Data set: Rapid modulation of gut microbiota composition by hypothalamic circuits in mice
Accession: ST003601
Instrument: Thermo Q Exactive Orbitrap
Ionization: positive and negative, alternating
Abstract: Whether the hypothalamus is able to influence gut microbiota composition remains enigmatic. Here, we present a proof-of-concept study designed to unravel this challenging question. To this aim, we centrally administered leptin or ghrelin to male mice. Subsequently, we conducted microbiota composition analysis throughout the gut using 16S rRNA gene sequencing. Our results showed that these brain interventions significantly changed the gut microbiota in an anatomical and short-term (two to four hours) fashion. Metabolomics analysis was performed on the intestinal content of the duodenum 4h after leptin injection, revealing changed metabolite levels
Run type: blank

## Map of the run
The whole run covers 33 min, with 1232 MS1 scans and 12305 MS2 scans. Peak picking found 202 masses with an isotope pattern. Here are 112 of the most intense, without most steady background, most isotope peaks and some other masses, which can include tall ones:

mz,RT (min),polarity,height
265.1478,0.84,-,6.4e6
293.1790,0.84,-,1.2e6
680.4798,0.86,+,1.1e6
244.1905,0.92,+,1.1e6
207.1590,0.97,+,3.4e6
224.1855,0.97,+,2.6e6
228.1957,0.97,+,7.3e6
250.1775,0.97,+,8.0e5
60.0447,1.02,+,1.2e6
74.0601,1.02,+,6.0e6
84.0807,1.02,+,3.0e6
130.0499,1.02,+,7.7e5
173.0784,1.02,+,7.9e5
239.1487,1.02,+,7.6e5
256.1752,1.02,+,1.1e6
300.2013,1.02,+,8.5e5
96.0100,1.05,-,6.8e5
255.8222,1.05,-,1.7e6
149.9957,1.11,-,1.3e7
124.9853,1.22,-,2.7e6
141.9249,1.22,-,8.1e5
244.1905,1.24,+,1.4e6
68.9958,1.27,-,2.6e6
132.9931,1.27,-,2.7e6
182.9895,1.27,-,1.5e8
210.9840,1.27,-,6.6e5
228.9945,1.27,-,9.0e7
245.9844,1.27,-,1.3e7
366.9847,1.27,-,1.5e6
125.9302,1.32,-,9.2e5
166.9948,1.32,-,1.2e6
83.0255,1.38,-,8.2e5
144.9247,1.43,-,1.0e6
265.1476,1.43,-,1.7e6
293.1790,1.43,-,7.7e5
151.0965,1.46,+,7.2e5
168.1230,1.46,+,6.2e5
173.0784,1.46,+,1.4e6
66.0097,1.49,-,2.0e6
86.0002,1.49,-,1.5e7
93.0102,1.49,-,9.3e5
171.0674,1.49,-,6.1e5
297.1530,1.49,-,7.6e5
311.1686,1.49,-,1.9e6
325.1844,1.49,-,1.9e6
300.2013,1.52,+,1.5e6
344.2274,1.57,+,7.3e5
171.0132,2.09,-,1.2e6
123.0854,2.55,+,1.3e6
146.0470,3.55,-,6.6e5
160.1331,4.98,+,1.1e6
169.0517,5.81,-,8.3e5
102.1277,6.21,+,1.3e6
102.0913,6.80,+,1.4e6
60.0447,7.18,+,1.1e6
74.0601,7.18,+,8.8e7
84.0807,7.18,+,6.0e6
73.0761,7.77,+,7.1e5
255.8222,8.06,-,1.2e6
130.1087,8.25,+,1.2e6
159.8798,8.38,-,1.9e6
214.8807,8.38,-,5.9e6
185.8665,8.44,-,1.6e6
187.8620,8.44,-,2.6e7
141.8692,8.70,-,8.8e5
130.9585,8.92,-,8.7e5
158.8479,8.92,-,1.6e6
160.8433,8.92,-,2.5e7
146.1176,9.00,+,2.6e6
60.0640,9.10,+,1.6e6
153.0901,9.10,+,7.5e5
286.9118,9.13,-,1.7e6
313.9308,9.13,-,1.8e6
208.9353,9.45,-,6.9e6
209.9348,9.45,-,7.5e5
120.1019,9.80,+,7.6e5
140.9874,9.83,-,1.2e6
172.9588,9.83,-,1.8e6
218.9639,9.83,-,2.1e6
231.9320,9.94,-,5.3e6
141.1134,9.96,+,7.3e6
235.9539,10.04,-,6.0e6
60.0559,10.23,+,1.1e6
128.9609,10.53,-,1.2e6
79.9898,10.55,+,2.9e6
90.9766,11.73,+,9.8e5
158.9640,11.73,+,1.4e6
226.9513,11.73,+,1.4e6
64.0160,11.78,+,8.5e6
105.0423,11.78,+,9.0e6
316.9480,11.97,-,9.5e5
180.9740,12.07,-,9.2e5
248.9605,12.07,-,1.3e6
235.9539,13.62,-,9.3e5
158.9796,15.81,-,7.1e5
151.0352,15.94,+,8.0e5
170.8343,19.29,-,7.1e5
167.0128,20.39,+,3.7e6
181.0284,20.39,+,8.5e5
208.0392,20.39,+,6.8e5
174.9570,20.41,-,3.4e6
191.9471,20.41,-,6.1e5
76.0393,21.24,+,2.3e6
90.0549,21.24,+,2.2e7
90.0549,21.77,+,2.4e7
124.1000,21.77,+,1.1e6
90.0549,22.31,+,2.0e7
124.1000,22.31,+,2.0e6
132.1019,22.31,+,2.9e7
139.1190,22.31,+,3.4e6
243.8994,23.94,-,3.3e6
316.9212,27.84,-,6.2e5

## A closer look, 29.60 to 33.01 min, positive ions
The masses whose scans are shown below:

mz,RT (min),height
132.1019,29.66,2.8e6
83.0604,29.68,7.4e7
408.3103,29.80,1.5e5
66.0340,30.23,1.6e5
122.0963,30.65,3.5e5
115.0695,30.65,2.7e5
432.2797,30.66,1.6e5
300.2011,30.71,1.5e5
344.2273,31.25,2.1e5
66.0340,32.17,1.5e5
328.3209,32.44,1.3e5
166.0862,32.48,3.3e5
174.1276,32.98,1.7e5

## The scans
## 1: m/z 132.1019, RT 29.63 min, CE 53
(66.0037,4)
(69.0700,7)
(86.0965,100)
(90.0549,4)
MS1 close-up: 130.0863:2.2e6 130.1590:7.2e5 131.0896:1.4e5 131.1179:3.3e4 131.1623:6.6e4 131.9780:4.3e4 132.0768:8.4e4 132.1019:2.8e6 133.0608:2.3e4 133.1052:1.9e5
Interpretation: [M+H]+ of C6H13NO2; a weak lead is Leucine, CC(C)CC(N)C(=O)O or something close to it. (p = 0.55). Class: Carboxylic acids and derivatives.
Fragment ions:
- 69.0700 = C5H9+ loss of CH5NO2
- 86.0965 = C5H12N+ loss of CH2O2
Candidates for C6H13NO2 [M+H]+, with the chance of each:
- Leucine, CC(C)CC(N)C(=O)O 39%
- Isoleucine, CCC(C)C(N)C(=O)O 10%
- something else 51%

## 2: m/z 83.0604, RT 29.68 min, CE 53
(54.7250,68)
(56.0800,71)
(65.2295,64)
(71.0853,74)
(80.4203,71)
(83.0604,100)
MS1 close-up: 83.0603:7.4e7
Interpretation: Ion formula C4H7N2+; adduct and structure open. This scan alone may not settle the call. Much of the strong signal is not assigned to this ion.

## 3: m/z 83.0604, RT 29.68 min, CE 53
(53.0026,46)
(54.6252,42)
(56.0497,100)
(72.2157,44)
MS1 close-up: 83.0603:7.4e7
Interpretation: Likely formula C4H6N2 ([M+H]+, ion C4H7N2+).

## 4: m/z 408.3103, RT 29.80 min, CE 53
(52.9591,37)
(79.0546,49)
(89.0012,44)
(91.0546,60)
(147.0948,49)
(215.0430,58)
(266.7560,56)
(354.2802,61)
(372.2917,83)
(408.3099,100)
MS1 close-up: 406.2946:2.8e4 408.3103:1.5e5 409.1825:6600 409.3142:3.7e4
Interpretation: Ion formula probably C24H42NO4+.

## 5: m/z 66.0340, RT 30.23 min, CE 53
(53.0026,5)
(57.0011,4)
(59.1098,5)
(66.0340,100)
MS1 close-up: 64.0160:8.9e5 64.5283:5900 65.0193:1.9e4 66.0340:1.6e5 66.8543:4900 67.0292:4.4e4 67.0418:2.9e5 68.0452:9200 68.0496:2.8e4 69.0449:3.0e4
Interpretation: Ion formula probably C4H4N+. This ion alone may not settle the call.

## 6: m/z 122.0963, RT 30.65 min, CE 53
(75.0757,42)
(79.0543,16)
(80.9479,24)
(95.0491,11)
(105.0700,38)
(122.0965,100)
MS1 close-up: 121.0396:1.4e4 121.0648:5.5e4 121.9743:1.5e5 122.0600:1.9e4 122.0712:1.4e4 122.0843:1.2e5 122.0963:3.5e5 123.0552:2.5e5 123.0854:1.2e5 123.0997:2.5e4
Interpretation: Ion formula C8H12N+; adduct and structure open.

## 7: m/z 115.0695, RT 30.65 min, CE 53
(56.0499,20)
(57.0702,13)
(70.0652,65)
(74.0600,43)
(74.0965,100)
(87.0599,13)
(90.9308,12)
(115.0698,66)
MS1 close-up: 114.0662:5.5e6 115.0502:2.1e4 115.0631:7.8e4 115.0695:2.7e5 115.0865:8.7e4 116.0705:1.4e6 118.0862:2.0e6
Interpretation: Ion formula probably C4H8N3O+. What was isolated is the M+1 isotope of that ion.

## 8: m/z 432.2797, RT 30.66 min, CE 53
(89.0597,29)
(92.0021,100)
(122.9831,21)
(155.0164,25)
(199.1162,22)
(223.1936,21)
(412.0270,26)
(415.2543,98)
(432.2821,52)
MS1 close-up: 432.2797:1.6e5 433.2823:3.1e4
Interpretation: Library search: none. No confident formula. Precursor loses NH3 to 415.2543.

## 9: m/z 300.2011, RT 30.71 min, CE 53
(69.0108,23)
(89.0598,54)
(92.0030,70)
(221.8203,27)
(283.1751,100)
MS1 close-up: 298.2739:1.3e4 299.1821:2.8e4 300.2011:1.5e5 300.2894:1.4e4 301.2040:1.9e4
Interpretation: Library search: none. No confident formula. Precursor loses NH3 to 283.1751.

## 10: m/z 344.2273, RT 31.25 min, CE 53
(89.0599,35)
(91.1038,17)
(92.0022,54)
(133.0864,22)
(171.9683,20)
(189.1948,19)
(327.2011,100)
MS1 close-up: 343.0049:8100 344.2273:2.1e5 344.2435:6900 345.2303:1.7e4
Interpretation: C14H30O8, seen as [M+NH4]+; assigned to heptaethylene glycol, OCCOCCOCCOCCOCCOCCOCCO. (p = 0.92).
Fragment ions:
- 89.0599 = C4H9O2+
- 133.0864 = C6H13O3+
- 327.2011 = C14H31O8+ loss of NH3
Candidates for C14H30O8 [M+NH4]+, with the chance of each:
- heptaethylene glycol, OCCOCCOCCOCCOCCOCCOCCO 92%
- something else 8%

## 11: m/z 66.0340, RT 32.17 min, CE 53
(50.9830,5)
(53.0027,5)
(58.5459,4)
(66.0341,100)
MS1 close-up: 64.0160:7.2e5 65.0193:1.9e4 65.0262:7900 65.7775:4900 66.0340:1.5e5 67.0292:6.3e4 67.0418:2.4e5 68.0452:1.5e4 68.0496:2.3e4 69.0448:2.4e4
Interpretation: Ion formula probably C4H4N+. This ion alone may not settle the call.

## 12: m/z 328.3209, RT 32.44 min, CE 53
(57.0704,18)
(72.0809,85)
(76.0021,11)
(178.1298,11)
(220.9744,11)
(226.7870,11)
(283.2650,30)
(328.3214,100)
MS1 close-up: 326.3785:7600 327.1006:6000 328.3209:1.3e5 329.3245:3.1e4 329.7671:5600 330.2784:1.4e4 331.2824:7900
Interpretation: Likely formula C20H41NO2 ([M+H]+, ion C20H42NO2+). This scan alone may not settle the call. (p = 0.91).
Fragment ions:
- 57.0704 = C4H9+
- 72.0809 = C4H10N+
- 328.3214 = C20H42NO2+ precursor
Candidates for C20H41NO2 [M+H]+, with the chance of each:
- 2-(dimethylamino)ethyl hexadecanoate, CCCCCCCCCCCCCCCC(=O)OCCN(C)C 15%
- 1-(dimethylamino)ethyl hexadecanoate, CCCCCCCCCCCCCCCC(=O)OC(C)N(C)C 8%
- something else 77%

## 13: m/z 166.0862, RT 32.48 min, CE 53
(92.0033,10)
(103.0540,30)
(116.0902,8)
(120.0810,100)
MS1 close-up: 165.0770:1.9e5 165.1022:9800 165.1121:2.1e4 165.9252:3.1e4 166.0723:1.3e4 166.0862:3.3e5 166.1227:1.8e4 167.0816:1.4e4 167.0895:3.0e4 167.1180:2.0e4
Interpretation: Likely formula C9H11NO2 ([M+H]+, ion C9H12NO2+). (p = 0.92).
Fragment ions:
- 103.0540 = C8H7+ loss of CH5NO2
- 120.0810 = C8H10N+ loss of CH2O2
Candidates for C9H11NO2 [M+H]+, with the chance of each:
- Phenylalanine, NC(Cc1ccccc1)C(=O)O 26%
- Atrolactamide, CC(O)(C(N)=O)c1ccccc1 3%
- something else 71%

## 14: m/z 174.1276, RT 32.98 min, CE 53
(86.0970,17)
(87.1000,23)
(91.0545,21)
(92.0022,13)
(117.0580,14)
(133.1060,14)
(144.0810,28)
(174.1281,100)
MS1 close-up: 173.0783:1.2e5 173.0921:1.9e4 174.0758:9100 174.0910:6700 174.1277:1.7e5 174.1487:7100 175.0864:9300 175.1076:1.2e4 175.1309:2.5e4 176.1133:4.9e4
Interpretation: Ion formula C12H16N+; adduct and structure open. (p = 0.95).
Fragment ions:
- 86.0970 = C5H12N+ loss of C7H4
- 91.0545 = C7H7+ loss of C5H9N
- 117.0580 = C8H7N+•
- 144.0810 = C10H10N+ loss of C2H6
- 174.1281 = C12H16N+ precursor

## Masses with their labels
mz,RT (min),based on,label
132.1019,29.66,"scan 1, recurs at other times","tentatively Leucine or an isomer, C6H13NO2 [M+H]+ (perhaps background, or a peak's tail)"
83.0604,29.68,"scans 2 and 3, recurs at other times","probably C4H6N2 [M+H]+ (perhaps background, or a peak's tail)"
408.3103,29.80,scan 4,tentatively C24H42NO4+
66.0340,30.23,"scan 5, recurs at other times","tentatively C4H4N+ (perhaps background, or a peak's tail)"
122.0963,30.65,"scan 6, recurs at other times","probably C8H12N+ (perhaps background, or a peak's tail)"
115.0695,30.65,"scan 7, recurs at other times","perhaps an isotope peak of C4H8N3O+ (perhaps background, or a peak's tail)"
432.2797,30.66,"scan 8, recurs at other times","no label (perhaps background, or a peak's tail)"
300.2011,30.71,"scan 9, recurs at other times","no label (perhaps background, or a peak's tail)"
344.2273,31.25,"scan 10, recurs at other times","heptaethylene glycol, C14H30O8 [M+NH4]+, usually a lab contaminant (perhaps background, or a peak's tail)"
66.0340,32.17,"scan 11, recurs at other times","tentatively C4H4N+ (perhaps background, or a peak's tail)"
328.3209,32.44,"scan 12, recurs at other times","probably C20H41NO2 [M+H]+ (perhaps background, or a peak's tail)"
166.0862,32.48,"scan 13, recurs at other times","probably C9H11NO2 [M+H]+ (perhaps background, or a peak's tail)"
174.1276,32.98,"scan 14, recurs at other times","C12H16N+ (perhaps background, or a peak's tail)"